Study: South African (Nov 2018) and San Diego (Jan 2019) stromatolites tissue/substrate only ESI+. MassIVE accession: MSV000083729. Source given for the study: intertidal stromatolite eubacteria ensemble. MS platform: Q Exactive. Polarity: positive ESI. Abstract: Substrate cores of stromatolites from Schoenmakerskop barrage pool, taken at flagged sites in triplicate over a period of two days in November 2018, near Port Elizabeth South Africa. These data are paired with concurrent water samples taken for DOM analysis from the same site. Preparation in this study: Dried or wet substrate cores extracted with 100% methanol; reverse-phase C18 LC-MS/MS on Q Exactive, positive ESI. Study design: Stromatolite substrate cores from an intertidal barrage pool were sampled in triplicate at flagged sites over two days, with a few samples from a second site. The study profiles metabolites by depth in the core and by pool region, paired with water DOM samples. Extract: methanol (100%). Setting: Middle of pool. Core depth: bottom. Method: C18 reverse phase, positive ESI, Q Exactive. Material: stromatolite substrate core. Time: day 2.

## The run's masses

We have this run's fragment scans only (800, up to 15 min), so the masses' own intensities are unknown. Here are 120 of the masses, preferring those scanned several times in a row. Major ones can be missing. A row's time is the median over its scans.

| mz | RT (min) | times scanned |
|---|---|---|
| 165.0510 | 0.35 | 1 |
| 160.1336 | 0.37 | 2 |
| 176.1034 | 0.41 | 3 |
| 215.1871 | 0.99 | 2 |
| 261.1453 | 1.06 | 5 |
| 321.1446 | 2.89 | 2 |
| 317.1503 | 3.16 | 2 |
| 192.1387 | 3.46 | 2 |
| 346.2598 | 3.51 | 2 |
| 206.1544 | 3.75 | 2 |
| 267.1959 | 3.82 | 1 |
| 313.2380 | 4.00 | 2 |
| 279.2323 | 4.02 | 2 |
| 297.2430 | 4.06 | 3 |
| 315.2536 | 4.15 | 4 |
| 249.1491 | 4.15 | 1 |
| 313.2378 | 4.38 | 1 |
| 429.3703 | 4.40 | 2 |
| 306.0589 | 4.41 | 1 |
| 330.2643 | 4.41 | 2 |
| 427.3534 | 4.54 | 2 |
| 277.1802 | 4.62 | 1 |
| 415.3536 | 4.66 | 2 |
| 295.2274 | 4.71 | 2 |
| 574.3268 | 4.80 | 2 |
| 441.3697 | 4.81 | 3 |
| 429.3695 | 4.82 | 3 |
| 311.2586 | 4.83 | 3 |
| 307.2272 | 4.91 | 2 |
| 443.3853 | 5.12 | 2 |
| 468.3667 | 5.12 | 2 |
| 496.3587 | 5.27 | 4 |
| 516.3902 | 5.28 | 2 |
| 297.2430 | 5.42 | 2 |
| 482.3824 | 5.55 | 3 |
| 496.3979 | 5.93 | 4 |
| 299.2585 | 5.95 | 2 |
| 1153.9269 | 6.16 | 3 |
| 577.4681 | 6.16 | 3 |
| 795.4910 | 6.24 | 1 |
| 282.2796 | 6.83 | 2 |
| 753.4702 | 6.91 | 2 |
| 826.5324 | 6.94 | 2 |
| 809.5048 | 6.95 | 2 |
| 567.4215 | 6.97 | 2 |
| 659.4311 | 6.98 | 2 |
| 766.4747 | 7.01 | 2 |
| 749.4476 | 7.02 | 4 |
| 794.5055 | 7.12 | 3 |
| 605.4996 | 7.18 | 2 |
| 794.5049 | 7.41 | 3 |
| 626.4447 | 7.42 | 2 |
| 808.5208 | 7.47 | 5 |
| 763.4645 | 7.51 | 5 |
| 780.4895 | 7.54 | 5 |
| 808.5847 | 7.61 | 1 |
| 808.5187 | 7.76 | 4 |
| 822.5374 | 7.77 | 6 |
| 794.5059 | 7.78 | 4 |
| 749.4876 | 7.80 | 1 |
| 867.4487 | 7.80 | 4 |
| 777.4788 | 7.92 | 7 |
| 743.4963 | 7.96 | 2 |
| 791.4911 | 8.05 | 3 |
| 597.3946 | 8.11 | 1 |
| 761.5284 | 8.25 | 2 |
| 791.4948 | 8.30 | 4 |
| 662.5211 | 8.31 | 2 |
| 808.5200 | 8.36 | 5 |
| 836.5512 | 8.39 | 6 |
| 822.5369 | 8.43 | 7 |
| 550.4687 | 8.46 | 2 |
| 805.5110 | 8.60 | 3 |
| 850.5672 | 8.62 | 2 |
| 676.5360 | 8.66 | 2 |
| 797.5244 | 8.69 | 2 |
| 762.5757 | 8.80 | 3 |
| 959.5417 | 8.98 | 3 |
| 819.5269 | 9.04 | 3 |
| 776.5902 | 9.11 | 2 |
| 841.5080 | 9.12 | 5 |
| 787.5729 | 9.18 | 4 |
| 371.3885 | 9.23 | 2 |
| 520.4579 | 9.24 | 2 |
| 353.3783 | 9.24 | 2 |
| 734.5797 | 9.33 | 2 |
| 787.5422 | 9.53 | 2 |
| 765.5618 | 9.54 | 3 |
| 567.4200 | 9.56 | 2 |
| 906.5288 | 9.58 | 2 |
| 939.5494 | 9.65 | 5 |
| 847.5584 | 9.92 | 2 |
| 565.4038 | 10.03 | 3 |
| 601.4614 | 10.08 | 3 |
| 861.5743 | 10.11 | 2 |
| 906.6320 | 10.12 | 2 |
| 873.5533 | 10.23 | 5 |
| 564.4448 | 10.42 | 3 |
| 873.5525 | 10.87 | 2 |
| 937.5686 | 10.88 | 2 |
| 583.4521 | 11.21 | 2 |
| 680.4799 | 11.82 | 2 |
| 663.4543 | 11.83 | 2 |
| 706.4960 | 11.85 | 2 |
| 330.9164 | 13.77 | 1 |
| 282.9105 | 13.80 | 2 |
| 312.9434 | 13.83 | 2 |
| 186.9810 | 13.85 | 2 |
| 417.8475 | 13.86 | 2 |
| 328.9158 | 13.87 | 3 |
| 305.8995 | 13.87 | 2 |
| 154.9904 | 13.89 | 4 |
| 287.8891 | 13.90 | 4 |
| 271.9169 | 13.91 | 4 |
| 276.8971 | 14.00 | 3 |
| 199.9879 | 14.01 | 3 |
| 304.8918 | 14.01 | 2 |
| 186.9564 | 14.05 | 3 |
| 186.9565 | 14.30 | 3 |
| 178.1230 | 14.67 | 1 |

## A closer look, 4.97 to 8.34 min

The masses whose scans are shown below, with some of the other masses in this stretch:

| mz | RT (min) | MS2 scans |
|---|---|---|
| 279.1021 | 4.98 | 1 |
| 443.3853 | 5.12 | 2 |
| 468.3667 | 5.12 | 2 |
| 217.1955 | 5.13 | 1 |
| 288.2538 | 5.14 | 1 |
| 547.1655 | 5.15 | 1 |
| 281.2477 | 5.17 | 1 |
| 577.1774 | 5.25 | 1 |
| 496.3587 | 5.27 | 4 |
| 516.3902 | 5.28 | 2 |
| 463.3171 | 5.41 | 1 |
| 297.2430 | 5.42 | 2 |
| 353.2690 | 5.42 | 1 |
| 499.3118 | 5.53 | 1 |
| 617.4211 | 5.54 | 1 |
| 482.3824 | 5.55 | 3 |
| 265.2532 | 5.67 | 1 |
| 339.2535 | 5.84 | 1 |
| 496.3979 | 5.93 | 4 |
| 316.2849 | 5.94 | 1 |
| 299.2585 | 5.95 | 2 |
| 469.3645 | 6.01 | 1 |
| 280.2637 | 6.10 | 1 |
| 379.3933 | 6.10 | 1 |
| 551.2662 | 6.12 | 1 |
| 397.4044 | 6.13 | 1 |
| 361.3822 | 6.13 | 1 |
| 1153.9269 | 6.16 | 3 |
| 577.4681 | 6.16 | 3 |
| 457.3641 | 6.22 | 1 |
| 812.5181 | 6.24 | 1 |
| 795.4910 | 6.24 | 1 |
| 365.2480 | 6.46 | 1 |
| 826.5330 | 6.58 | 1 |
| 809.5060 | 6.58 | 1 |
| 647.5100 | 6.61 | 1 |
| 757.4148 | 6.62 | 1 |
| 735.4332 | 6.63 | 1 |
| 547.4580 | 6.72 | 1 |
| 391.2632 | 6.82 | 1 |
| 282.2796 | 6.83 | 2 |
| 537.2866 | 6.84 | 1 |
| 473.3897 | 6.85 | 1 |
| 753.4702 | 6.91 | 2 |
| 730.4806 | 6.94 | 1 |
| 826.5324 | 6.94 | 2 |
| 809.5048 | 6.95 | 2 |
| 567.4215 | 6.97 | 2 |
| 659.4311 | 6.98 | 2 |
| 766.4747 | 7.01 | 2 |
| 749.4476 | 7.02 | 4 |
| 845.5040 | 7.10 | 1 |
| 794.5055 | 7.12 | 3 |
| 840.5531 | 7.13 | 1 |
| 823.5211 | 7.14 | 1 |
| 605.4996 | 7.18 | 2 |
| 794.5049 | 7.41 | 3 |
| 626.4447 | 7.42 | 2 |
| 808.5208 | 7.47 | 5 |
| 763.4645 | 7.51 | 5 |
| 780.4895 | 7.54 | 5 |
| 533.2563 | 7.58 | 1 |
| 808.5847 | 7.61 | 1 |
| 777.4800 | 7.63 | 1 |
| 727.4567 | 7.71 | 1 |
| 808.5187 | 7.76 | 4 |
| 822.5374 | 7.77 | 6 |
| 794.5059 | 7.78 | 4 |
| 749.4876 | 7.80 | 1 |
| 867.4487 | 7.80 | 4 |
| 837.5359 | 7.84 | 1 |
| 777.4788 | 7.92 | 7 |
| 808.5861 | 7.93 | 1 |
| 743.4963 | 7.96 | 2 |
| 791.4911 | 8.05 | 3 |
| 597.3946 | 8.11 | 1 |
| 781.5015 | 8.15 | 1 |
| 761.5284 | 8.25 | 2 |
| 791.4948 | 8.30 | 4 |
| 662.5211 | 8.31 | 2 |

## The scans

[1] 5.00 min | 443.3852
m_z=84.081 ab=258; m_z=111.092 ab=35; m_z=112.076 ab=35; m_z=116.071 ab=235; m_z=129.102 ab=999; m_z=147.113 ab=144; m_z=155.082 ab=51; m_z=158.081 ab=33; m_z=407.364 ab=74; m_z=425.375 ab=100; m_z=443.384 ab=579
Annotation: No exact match. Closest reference: Lys-C16:0, CCCCCCCCCCCCCCCC(=O)NC(CCCCN)C(=O)O ([M+H]+ 385.3425), shifted by +58.0419 (+C3H6O). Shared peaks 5, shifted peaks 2. So [M+H]+ of C25H50N2O4. The formula is firmer than the structure.
Assigned peaks: 84.081 C5H10N+; 112.076 C6H10NO+; 129.102 C6H13N2O+; 147.113 C6H15N2O2+; 407.364 C25H47N2O2+ (loss of 2 H2O); 425.375 C25H49N2O3+ (loss of H2O); 443.384 C25H51N2O4+ precursor

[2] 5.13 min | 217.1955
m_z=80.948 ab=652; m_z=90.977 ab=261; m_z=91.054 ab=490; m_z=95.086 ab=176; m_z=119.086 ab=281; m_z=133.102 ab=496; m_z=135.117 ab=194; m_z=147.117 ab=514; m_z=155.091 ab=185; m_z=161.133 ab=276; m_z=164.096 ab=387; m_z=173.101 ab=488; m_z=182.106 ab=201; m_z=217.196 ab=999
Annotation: Ion formula probably C16H25+. Estimated probability 0.78.
Assigned peaks: 91.054 C7H7+; 95.086 C7H11+; 119.086 C9H11+ (loss of C7H14); 133.102 C10H13+ (loss of C6H12); 135.117 C10H15+ (loss of C6H10); 147.117 C11H15+ (loss of C5H10); 161.133 C12H17+ (loss of C4H8); 217.196 C16H25+ precursor

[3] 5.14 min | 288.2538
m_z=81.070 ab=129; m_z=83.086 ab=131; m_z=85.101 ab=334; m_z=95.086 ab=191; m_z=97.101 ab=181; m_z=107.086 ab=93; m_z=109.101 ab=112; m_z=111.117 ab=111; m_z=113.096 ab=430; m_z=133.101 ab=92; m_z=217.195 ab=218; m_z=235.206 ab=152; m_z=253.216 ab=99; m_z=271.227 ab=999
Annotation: The ion is C16H34NO3+. Estimated probability 0.99. Class: Fatty Acyls.
Assigned peaks: 81.070 C6H9+; 83.086 C6H11+; 85.101 C6H13+; 95.086 C7H11+; 97.101 C7H13+; 107.086 C8H11+; 109.101 C8H13+; 111.117 C8H15+; 113.096 C7H13O+; 133.101 C10H13+; 217.195 C16H25+; 235.206 C16H27O+ (loss of 2 H2O + NH3); 253.216 C16H29O2+ (loss of H2O + NH3); 271.227 C16H31O3+ (loss of NH3)

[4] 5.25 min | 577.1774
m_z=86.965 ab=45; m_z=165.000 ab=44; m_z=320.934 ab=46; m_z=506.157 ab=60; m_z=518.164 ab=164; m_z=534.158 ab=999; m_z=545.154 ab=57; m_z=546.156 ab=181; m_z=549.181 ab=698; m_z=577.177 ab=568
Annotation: The ion is best explained as C24H24F3N8O6+.
Assigned peaks: 165.000 C5H3F2O4+; 506.157 C24H21FN7O5+; 545.154 C23H20F3N8O5+ (loss of CH4O); 546.156 C23H21F3N8O5+•; 549.181 C23H24F3N8O5+ (loss of CO); 577.177 C24H24F3N8O6+ precursor

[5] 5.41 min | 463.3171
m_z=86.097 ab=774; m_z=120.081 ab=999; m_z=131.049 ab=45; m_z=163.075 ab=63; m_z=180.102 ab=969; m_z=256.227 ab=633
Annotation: Likely formula C26H42N2O5 ([M+H]+, ion C26H43N2O5+). Estimated probability 0.99. Class: Carboxylic acids and derivatives.
Assigned peaks: 86.097 C5H12N+; 120.081 C8H10N+; 131.049 C9H7O+; 163.075 C10H11O2+; 180.102 C10H14NO2+; 256.227 C15H30NO2+
Possible structures for C26H42N2O5 [M+H]+ (probability): 7% CCCCCCCCC(O)C(=O)NC(CC(C)C)C(=O)NC(Cc1ccccc1)C(=O)OC (in silico); 5% CCCCCCCC(O)CC(=O)NC(CC(C)C)C(=O)NC(Cc1ccccc1)C(=O)OC (in silico); 88% not listed

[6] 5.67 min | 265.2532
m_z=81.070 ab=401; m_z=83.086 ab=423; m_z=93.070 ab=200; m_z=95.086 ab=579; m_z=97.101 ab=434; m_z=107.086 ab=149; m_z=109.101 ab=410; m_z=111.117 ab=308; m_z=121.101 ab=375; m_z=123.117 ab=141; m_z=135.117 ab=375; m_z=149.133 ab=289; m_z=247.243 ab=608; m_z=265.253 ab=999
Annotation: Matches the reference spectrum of FA 18:1: C18H34O2, ion [M+H-H2O]+. (fatty acid).
Assigned peaks: 81.070 C6H9+; 83.086 C6H11+; 93.070 C7H9+; 95.086 C7H11+; 97.101 C7H13+; 107.086 C8H11+; 109.101 C8H13+; 111.117 C8H15+; 121.101 C9H13+; 123.117 C9H15+; 135.117 C10H15+; 149.133 C11H17+; 247.243 C18H31+ (loss of H2O); 265.253 C18H33O+ precursor

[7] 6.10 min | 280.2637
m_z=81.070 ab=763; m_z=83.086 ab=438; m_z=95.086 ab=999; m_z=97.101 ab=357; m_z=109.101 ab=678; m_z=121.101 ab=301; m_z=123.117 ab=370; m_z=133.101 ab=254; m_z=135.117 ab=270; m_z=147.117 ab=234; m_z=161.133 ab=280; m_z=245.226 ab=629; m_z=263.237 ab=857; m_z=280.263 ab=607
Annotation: The ion is C18H34NO+. Estimated probability 0.99. Class: Fatty Acyls.
Assigned peaks: 81.070 C6H9+; 83.086 C6H11+; 95.086 C7H11+; 97.101 C7H13+; 109.101 C8H13+; 121.101 C9H13+; 123.117 C9H15+; 133.101 C10H13+; 135.117 C10H15+; 147.117 C11H15+; 245.226 C18H29+ (loss of H2O + NH3); 263.237 C18H31O+ (loss of NH3); 280.263 C18H34NO+ precursor

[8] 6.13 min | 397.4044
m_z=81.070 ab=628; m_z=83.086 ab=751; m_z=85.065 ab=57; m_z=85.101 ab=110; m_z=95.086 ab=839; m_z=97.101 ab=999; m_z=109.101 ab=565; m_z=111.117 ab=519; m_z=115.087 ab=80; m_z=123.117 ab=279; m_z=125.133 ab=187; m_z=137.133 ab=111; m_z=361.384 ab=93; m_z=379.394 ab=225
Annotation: The ion is C26H53O2+. Estimated probability 1.00. Class: Fatty Acyls.
Assigned peaks: 81.070 C6H9+; 83.086 C6H11+; 85.065 C5H9O+; 85.101 C6H13+; 95.086 C7H11+; 97.101 C7H13+; 109.101 C8H13+; 111.117 C8H15+; 123.117 C9H15+; 125.133 C9H17+; 137.133 C10H17+; 361.384 C26H49+ (loss of 2 H2O); 379.394 C26H51O+ (loss of H2O)

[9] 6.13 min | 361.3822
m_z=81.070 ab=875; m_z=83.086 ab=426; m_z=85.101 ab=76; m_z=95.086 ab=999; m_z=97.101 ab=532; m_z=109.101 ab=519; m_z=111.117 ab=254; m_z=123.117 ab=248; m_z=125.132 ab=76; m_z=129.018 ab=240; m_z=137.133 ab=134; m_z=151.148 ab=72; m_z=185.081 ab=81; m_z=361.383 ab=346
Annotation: The ion is C26H49+. Estimated probability 0.92.
Assigned peaks: 81.070 C6H9+; 83.086 C6H11+; 85.101 C6H13+; 95.086 C7H11+; 97.101 C7H13+; 109.101 C8H13+; 111.117 C8H15+; 123.117 C9H15+; 125.132 C9H17+; 137.133 C10H17+; 151.148 C11H19+; 361.383 C26H49+ precursor

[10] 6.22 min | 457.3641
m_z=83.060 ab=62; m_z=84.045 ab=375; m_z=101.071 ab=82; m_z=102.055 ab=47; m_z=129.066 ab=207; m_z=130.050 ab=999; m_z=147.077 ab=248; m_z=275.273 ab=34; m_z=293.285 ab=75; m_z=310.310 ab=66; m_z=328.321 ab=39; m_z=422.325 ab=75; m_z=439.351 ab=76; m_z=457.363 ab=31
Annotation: Likely formula C25H48N2O5 ([M+H]+, ion C25H49N2O5+). Estimated probability 1.00. Class: Carboxylic acids and derivatives.
Assigned peaks: 83.060 C4H7N2+; 84.045 C4H6NO+; 101.071 C4H9N2O+; 102.055 C4H8NO2+; 129.066 C5H9N2O2+; 130.050 C5H8NO3+; 147.077 C5H11N2O3+; 293.285 C20H37O+; 310.310 C20H40NO+; 422.325 C25H44NO4+ (loss of H2O + NH3); 439.351 C25H47N2O4+ (loss of H2O); 457.363 C25H49N2O5+ precursor
Possible structures for C25H48N2O5 [M+H]+ (probability): 20% CCCCCCCCCCCCCCCCCC(O)CC(=O)NC(CCC(N)=O)C(=O)O (in silico); 80% not listed

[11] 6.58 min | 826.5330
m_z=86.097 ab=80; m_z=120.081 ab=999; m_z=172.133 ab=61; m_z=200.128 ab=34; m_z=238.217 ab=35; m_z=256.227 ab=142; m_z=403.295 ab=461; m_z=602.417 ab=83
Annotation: By mass alone: 120.081 C8H10N+, 86.097 C5H12N+. Formula: undetermined. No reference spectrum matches.

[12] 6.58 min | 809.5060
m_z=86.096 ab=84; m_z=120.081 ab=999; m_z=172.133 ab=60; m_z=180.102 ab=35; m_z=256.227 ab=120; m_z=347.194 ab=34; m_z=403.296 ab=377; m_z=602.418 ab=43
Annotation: By mass alone: 120.081 C8H10N+, 86.096 C5H12N+. Formula: undetermined. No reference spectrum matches.

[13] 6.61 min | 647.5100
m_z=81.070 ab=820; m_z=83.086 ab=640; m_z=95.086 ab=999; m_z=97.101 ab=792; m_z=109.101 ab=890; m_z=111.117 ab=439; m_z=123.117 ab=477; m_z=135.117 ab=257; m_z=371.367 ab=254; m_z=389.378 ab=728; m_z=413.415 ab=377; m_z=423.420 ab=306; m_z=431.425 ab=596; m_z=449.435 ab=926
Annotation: Likely formula C36H70O9 ([M+H]+, ion C36H71O9+). Estimated probability 0.94.
Assigned peaks: 81.070 C6H9+; 83.086 C6H11+; 95.086 C7H11+; 97.101 C7H13+; 109.101 C8H13+; 111.117 C8H15+; 123.117 C9H15+; 135.117 C10H15+; 423.420 C28H55O2+; 449.435 C30H57O2+
Possible structures for C36H70O9 [M+H]+ (probability): 11% CC(O)CC(O)CCCCCCCCCCCCCCCCCCCCCCCC(=O)CCOC1OC(CO)C(O)C(O)C1O; 89% not listed

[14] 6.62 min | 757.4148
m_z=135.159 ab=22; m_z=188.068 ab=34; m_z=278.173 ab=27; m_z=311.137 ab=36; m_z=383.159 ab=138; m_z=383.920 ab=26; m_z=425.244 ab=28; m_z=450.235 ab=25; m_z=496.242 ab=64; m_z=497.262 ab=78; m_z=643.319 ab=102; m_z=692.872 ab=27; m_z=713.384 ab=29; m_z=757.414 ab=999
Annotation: Likely formula C41H58N4O8 ([M+Na]+, ion C41H58N4NaO8+). Estimated probability 0.89. Class: Peptidomimetics. Another ion of the same compound would help confirm this.
Assigned peaks: 188.068 C9H11NNaO2+; 278.173 C14H25NNaO3+; 450.235 C24H33N3NaO4+; 757.414 C41H58N4NaO8+ precursor

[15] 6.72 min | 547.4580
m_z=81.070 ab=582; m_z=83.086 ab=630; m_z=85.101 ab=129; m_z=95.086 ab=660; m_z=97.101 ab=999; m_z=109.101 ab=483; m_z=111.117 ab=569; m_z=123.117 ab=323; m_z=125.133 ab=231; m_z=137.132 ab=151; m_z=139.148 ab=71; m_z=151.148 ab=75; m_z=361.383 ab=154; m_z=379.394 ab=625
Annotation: Ion formula probably C31H63O7+. Estimated probability 0.64.
Assigned peaks: 81.070 C6H9+; 83.086 C6H11+; 85.101 C6H13+; 95.086 C7H11+; 97.101 C7H13+; 109.101 C8H13+; 111.117 C8H15+; 123.117 C9H15+; 125.133 C9H17+; 137.132 C10H17+; 139.148 C10H19+; 151.148 C11H19+; 379.394 C26H51O+

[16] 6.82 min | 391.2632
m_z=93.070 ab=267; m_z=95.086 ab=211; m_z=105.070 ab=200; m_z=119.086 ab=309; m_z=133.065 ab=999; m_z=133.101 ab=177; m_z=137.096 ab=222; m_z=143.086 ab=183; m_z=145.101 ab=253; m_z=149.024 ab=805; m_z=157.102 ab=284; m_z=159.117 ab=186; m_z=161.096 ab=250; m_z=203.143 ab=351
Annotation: Ion formula probably C27H35O2+. Estimated probability 0.61.
Assigned peaks: 93.070 C7H9+; 95.086 C7H11+; 105.070 C8H9+; 119.086 C9H11+; 133.065 C9H9O+; 133.101 C10H13+; 137.096 C9H13O+; 143.086 C11H11+; 145.101 C11H13+; 157.102 C12H13+; 159.117 C12H15+; 161.096 C11H13O+; 203.143 C14H19O+
Possible structures for C27H34O2 [M+H]+ (probability): 21% CC(C=CC=O)=CC=CC=C(C)C=CC=C(C)C=CC1=C(C)C(=O)CCC1(C)C (in silico); 79% not listed

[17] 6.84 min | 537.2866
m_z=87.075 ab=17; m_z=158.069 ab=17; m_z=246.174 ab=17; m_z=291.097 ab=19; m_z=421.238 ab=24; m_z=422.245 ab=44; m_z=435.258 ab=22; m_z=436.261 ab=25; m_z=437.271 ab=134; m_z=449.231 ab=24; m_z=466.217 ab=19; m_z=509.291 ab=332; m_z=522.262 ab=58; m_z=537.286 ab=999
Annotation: Likely formula C33H36N4O3 ([M+H]+, ion C33H37N4O3+). Estimated probability 0.71. Class: Tetrapyrroles and derivatives.
Assigned peaks: 421.238 C28H29N4+; 422.245 C25H32N3O3+; 437.271 C29H33N4+; 509.291 C32H37N4O2+ (loss of CO); 522.262 C32H34N4O3+•; 537.286 C33H37N4O3+ precursor
Possible structures for C33H36N4O3 [M+H]+ (probability): 13% C=Cc1c(C)c2[nH]c1=CC1=NC(=Cc3[nH]c4c(c3C)C(=O)OC(=O)C4C3N=C(C=2)C(C)C3CCC)C(CC)=C1C; 10% C=Cc1c(C)c2cc3nc(c(C)c4nc(cc5[nH]c(cc1[nH]2)c(C)c5CC)C(C)=C4)C(CCC(=O)OC=O)C3C; 4% C=Cc1c2[nH]c(c1C)C=C1NC(=C3CC(=O)OC(=O)c4c3[nH]c(c4C)C=c3[nH]c(c(C)c3CC)=C2)C(CC)C1C; 73% not listed

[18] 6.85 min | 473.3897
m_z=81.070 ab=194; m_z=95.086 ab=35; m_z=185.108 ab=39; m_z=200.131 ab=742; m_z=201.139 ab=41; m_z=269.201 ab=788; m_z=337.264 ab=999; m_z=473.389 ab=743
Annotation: Formula candidates: C33H49N2+, score 0.87. If C33H49N2+: assigned product ions: 337.264 C23H33N2+, 269.201 C18H25N2+, 201.139 C13H17N2+, 81.070 C6H9+. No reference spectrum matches.

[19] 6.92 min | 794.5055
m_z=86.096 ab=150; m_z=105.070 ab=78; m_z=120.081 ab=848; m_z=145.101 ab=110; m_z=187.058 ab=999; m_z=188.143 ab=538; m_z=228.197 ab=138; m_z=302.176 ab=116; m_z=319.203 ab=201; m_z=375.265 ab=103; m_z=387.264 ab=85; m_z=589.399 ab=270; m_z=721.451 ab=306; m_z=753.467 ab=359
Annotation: By mass alone: 145.101 C11H13+, 120.081 C8H10N+, 105.070 C8H9+, 86.096 C5H12N+. Formula: undetermined. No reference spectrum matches.

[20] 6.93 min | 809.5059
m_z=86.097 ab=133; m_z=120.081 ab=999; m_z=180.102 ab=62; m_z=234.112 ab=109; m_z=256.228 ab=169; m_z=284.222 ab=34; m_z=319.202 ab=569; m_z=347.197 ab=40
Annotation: By mass alone: 120.081 C8H10N+, 86.097 C5H12N+. Formula: undetermined. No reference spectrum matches.

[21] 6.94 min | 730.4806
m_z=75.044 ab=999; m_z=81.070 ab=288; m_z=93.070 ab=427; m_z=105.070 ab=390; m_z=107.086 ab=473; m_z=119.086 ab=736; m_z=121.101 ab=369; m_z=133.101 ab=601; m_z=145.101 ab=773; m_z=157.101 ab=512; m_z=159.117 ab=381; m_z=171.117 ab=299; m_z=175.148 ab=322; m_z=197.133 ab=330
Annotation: By mass alone: 171.117 C13H15+, 159.117 C12H15+, 157.101 C12H13+, 145.101 C11H13+, 133.101 C10H13+, 121.101 C9H13+, 119.086 C9H11+, 107.086 C8H11+, 105.070 C8H9+, 93.070 C7H9+, 81.070 C6H9+, 75.044 C3H7O2+. Formula candidates: C42H69NO7P+, score 0.30. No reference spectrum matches.

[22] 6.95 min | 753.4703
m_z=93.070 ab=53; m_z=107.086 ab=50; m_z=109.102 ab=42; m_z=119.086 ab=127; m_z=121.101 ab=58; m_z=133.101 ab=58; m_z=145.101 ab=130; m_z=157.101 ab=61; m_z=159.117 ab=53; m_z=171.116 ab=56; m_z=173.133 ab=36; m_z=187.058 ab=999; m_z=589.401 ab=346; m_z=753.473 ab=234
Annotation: Likely formula C46H66O7 ([M+Na]+, ion C46H66NaO7+). Estimated probability 0.71. Class: Prenol lipids.
Assigned peaks: 93.070 C7H9+; 107.086 C8H11+; 109.102 C8H13+; 119.086 C9H11+; 121.101 C9H13+; 133.101 C10H13+; 145.101 C11H13+; 157.101 C12H13+; 159.117 C12H15+; 171.116 C13H15+; 187.058 C6H12NaO5+; 589.401 C40H54NaO2+; 753.473 C46H66NaO7+ precursor
Possible structures for C46H66O7 [M+Na]+ (probability): 16% Myxoxanthophyll, CC(C=CC=C(C)C=CC=C(C)C=CC(OC1OC(C)C(O)C(O)C1O)C(C)(C)O)=CC=CC=C(C)C=CC=C(C)C=CC1=C(C)CC(O)CC1(C)C; 84% not listed

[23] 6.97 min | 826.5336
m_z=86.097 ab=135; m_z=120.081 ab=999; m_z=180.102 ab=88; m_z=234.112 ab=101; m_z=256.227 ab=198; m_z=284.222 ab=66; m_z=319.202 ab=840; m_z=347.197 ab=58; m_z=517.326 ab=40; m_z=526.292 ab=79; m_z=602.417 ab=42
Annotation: By mass alone: 120.081 C8H10N+, 86.097 C5H12N+. Formula: undetermined. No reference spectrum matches.

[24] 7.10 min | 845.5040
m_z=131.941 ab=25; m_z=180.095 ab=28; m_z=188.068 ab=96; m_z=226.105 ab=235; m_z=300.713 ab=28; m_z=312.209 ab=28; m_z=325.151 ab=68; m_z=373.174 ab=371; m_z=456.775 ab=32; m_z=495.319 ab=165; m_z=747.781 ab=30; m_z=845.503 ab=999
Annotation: Ion formula probably C46H70N4NaO9+. Another ion of the same compound would help confirm this. Estimated probability 0.69.
Assigned peaks: 188.068 C9H11NNaO2+; 226.105 C9H17NNaO4+; 845.503 C46H70N4NaO9+ precursor

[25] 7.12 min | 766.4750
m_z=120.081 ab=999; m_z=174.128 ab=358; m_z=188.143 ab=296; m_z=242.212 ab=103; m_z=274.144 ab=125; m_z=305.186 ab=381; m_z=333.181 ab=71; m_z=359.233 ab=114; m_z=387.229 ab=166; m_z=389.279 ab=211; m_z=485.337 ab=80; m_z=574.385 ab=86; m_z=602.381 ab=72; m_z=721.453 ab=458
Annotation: Ion formula probably C42H64N5O8+. Another ion of the same compound would help confirm this. Estimated probability 0.66.
Assigned peaks: 120.081 C8H10N+; 174.128 C12H16N+; 188.143 C13H18N+; 242.212 C14H28NO2+; 274.144 C16H20NO3+; 305.186 C17H25N2O3+; 333.181 C18H25N2O4+; 359.233 C21H31N2O3+; 387.229 C22H31N2O4+; 389.279 C23H37N2O3+; 485.337 C29H45N2O4+; 574.385 C32H52N3O6+; 602.381 C33H52N3O7+; 721.453 C41H61N4O7+ (loss of CH3NO)

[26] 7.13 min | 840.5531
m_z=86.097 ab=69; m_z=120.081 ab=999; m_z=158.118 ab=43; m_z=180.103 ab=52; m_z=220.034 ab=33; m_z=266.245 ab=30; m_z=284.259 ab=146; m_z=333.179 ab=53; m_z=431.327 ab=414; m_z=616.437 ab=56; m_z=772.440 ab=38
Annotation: Ion formula probably C46H74N5O9+. Estimated probability 0.71.
Assigned peaks: 86.097 C5H12N+; 120.081 C8H10N+; 158.118 C8H16NO2+; 180.103 C10H14NO2+; 284.259 C17H34NO2+; 431.327 C26H43N2O3+; 616.437 C40H58NO4+

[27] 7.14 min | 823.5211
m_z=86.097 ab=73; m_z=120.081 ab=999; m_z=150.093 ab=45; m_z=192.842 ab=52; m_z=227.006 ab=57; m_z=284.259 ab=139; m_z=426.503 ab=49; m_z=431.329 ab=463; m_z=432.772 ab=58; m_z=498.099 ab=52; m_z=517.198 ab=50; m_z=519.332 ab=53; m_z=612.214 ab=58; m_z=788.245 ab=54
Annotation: Ion formula probably C46H71N4O9+. Another ion of the same compound would help confirm this. Estimated probability 0.69.
Assigned peaks: 86.097 C5H12N+; 120.081 C8H10N+; 284.259 C17H34NO2+; 431.329 C26H43N2O3+

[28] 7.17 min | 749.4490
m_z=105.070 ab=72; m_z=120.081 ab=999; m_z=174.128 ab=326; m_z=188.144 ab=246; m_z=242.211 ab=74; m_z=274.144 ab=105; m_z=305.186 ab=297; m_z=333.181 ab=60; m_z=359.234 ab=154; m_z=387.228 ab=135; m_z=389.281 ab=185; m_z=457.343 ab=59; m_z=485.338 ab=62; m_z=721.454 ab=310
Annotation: Likely formula C42H60N4O8 ([M+H]+, ion C42H61N4O8+). Estimated probability 0.94. Class: Peptidomimetics.
Assigned peaks: 105.070 C8H9+; 120.081 C8H10N+; 174.128 C12H16N+; 188.144 C13H18N+; 242.211 C14H28NO2+; 274.144 C16H20NO3+; 305.186 C17H25N2O3+; 333.181 C18H25N2O4+; 359.234 C21H31N2O3+; 387.228 C22H31N2O4+; 389.281 C23H37N2O3+; 457.343 C28H45N2O3+; 485.338 C29H45N2O4+; 721.454 C41H61N4O7+ (loss of CO)

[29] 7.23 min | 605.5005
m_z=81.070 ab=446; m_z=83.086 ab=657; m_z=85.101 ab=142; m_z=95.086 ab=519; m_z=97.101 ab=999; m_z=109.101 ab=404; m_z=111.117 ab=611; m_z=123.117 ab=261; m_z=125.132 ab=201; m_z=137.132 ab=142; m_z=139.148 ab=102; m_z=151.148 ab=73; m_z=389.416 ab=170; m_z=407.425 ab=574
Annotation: [M+H]+ of C34H68O8; a weak lead is CC(O)CCCCCCCCCCCCCCCCCCCCCCCC(O)CCOC1OC(CO)C(O)C(O)C1O or something close to it. Estimated probability 0.65. Class: Fatty Acyls.
Assigned peaks: 81.070 C6H9+; 83.086 C6H11+; 85.101 C6H13+; 95.086 C7H11+; 97.101 C7H13+; 109.101 C8H13+; 111.117 C8H15+; 123.117 C9H15+; 125.132 C9H17+; 137.132 C10H17+; 139.148 C10H19+; 151.148 C11H19+; 407.425 C28H55O+

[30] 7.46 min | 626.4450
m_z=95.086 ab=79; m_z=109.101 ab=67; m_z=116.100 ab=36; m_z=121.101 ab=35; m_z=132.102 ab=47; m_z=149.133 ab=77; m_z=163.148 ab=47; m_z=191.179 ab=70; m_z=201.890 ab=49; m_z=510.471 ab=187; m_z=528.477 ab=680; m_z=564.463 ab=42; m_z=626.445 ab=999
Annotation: Ion formula probably C35H64NO6S+. Estimated probability 0.66.
Assigned peaks: 95.086 C7H11+; 109.101 C8H13+; 121.101 C9H13+; 132.102 C6H14NO2+; 149.133 C11H17+; 163.148 C12H19+; 191.179 C14H23+; 510.471 C32H64NOS+; 528.477 C35H62NO2+ (loss of H2O4S); 564.463 C34H62NO5+ (loss of CH2OS); 626.445 C35H64NO6S+ precursor
Possible structures for C35H63NO6S [M+H]+ (probability): 9% CC(CCC(OS(=O)(=O)O)C(O)C(O)CN)C1CCC2(C)C1CCC1(C)C2CCC2C3(C)CCCC(C)(C)C3CCC21C (in silico); 6% CC(CCC(O)C(O)C(CN)OS(=O)(=O)O)C1CCC2(C)C1CCC1(C)C2CCC2C3(C)CCCC(C)(C)C3CCC21C (in silico); 85% not listed

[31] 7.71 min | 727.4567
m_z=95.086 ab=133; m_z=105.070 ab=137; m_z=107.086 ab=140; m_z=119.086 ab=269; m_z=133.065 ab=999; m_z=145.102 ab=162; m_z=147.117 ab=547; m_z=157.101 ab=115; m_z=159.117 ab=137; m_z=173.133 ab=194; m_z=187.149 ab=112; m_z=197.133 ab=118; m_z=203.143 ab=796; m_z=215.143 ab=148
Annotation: Likely formula C46H62O7 ([M+H]+, ion C46H63O7+). Estimated probability 0.96. Class: Prenol lipids.
Assigned peaks: 95.086 C7H11+; 105.070 C8H9+; 107.086 C8H11+; 119.086 C9H11+; 133.065 C9H9O+; 145.102 C11H13+; 147.117 C11H15+; 157.101 C12H13+; 159.117 C12H15+; 173.133 C13H17+; 187.149 C14H19+; 197.133 C15H17+; 203.143 C14H19O+; 215.143 C15H19O+

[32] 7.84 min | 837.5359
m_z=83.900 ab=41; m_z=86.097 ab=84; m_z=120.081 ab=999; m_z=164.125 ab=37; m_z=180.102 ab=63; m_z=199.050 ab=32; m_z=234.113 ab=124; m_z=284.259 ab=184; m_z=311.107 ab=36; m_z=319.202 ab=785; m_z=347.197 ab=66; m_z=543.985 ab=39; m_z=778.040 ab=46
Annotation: Ion formula probably C47H73N4O9+. Estimated probability 0.58.
Assigned peaks: 86.097 C5H12N+; 120.081 C8H10N+; 180.102 C10H14NO2+; 234.113 C13H16NO3+; 284.259 C17H34NO2+; 319.202 C18H27N2O3+; 347.197 C19H27N2O4+

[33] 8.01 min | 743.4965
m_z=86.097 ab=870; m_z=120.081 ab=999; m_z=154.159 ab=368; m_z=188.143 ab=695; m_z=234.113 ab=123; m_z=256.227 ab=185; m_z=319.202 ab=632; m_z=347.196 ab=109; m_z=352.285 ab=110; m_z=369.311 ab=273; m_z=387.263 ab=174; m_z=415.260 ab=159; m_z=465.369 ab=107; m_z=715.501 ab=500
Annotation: Likely formula C41H66N4O8 ([M+H]+, ion C41H67N4O8+). Estimated probability 0.96. Class: Peptidomimetics.
Assigned peaks: 86.097 C5H12N+; 120.081 C8H10N+; 154.159 C10H20N+; 188.143 C13H18N+; 234.113 C13H16NO3+; 256.227 C15H30NO2+; 319.202 C18H27N2O3+; 347.196 C19H27N2O4+; 352.285 C21H38NO3+; 369.311 C21H41N2O3+; 387.263 C23H35N2O3+; 415.260 C24H35N2O4+; 465.369 C27H49N2O4+; 715.501 C40H67N4O7+ (loss of CO)

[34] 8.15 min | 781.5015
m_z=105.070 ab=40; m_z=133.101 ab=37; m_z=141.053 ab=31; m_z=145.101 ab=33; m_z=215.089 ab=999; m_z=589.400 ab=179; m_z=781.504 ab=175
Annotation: Likely formula C48H70O7 ([M+Na]+, ion C48H70NaO7+). Estimated probability 0.98. Class: Prenol lipids.
Assigned peaks: 105.070 C8H9+; 215.089 C8H16NaO5+; 589.400 C40H54NaO2+; 781.504 C48H70NaO7+ precursor
Possible structures for C48H70O7 [M+Na]+ (probability): 43% Myxol 2'-(2,4-di-O-methyl-fucoside), COC1C(C)OC(OC(C=CC(C)=CC=CC(C)=CC=CC(C)=CC=CC=C(C)C=CC=C(C)C=CC2=C(C)CC(O)CC2(C)C)C(C)(C)O)C(OC)C1O; 57% not listed

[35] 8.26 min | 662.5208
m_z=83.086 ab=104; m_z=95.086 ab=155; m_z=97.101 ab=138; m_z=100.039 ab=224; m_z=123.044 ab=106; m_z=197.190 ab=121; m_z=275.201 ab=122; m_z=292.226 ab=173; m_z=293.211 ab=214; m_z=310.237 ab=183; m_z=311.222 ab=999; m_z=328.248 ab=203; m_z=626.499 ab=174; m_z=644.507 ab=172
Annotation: Likely formula C36H71NO9 ([M+H]+, ion C36H72NO9+). Estimated probability 0.82.
Assigned peaks: 83.086 C6H11+; 95.086 C7H11+; 97.101 C7H13+; 100.039 C4H6NO2+; 123.044 C7H7O2+; 197.190 C13H25O+; 275.201 C18H27O2+; 292.226 C18H30NO2+; 293.211 C18H29O3+; 310.237 C18H32NO3+; 311.222 C18H31O4+; 328.248 C18H34NO4+; 626.499 C36H68NO7+ (loss of 2 H2O); 644.507 C36H70NO8+ (loss of H2O)

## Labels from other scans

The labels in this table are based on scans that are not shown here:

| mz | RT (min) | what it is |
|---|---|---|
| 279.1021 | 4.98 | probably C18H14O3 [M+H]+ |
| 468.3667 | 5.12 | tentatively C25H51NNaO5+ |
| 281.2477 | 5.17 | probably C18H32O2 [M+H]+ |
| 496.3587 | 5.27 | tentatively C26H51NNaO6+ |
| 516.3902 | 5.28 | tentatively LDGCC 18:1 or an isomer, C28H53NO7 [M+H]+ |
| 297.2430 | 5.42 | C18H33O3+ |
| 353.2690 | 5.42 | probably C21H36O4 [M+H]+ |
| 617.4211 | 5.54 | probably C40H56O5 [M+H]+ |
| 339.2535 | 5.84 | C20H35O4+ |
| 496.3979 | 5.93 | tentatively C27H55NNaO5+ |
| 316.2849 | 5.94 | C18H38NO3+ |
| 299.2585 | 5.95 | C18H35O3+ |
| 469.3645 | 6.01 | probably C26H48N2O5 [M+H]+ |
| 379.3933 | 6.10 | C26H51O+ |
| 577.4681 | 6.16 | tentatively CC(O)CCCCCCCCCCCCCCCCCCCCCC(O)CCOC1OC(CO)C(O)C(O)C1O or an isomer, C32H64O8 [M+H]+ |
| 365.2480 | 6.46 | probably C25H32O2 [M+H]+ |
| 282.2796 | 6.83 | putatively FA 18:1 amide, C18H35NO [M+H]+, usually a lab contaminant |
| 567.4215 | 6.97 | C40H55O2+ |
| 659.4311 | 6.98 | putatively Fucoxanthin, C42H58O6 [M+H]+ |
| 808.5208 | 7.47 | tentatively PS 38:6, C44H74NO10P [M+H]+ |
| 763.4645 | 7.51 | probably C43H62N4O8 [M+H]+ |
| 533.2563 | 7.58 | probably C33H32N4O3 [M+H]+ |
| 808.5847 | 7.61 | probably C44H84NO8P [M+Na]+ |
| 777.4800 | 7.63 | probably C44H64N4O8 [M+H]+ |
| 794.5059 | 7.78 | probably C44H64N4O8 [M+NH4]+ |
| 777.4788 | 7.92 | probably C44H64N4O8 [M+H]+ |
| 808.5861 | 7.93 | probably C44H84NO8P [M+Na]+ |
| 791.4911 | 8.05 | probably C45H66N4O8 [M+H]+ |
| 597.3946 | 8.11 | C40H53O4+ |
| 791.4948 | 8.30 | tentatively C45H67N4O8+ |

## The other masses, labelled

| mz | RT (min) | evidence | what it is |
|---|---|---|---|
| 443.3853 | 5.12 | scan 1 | probably C25H50N2O4 [M+H]+ |
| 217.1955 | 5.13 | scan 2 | tentatively C16H25+ |
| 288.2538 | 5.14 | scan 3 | C16H34NO3+ |
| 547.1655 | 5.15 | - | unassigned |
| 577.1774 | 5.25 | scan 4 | C24H24F3N8O6+ |
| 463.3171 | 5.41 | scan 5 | probably C26H42N2O5 [M+H]+ |
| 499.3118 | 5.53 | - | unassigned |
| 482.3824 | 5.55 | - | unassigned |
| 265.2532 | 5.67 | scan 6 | putatively FA 18:1, C18H34O2 [M+H-H2O]+ |
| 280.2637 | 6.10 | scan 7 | C18H34NO+ |
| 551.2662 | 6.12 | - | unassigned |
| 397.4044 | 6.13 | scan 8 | C26H53O2+ |
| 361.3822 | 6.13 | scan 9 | C26H49+ |
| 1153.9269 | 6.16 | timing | probably [2M+H]+ of the molecule that gives 577.4681 (C32H64O8) |
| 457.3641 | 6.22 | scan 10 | probably C25H48N2O5 [M+H]+ |
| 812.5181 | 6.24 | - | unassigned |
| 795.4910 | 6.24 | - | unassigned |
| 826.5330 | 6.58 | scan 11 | unassigned |
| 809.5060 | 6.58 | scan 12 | unassigned |
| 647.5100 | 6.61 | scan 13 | probably C36H70O9 [M+H]+ |
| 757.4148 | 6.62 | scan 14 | probably C41H58N4O8 [M+Na]+ |
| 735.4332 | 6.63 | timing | probably [M+H]+ of the molecule that gives 757.4148 (C41H58N4O8) |
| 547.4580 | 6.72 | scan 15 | tentatively C31H63O7+ |
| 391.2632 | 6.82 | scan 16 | tentatively C27H35O2+ |
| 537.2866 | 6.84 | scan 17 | probably C33H36N4O3 [M+H]+ |
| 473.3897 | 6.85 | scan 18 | unassigned |
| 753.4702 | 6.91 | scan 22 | probably C46H66O7 [M+Na]+ |
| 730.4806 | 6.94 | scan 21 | unassigned |
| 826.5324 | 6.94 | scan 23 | unassigned |
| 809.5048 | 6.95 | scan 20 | unassigned |
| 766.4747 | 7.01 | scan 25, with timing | probably [M+NH4]+ of the molecule that gives 749.4476 (C42H60N4O8) |
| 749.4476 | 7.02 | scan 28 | probably C42H60N4O8 [M+H]+ |
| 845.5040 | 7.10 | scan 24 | tentatively C46H70N4NaO9+ |
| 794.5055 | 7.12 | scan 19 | unassigned |
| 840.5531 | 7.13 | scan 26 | tentatively C46H74N5O9+ |
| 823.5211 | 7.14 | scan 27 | tentatively C46H71N4O9+ |
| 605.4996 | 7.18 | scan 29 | tentatively CC(O)CCCCCCCCCCCCCCCCCCCCCCCC(O)CCOC1OC(CO)C(O)C(O)C1O or an isomer, C34H68O8 [M+H]+ |
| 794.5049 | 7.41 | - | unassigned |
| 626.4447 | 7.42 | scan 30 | tentatively C35H64NO6S+ |
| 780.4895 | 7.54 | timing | probably [M+NH4]+ of the molecule that gives 763.4645 (C43H62N4O8) |
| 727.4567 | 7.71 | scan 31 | probably C46H62O7 [M+H]+ |
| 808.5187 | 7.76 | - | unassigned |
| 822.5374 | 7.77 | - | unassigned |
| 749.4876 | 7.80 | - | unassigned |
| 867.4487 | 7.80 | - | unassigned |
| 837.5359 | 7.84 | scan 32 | tentatively C47H73N4O9+ |
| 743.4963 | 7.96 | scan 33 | probably C41H66N4O8 [M+H]+ |
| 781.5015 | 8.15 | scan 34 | probably C48H70O7 [M+Na]+ |
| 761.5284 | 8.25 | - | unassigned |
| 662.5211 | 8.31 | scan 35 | probably C36H71NO9 [M+H]+ |

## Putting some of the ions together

- At 6.16 min, 2 masses probably come from one molecule, tentatively CC(O)CCCCCCCCCCCCCCCCCCCCCC(O)CCOC1OC(CO)C(O)C(O)C1O or an isomer (C32H64O8): 577.4681 [M+H]+ and 1153.9269 [2M+H]+.
- At 6.62 min, 2 masses probably come from one molecule, C41H58N4O8: 757.4148 [M+Na]+ and 735.4332 [M+H]+.
- At 7.02 min, 2 masses probably come from one molecule, C42H60N4O8: 749.4476 [M+H]+ and 766.4747 [M+NH4]+.
- At 7.51 min, 2 masses probably come from one molecule, C43H62N4O8: 763.4645 [M+H]+ and 780.4895 [M+NH4]+.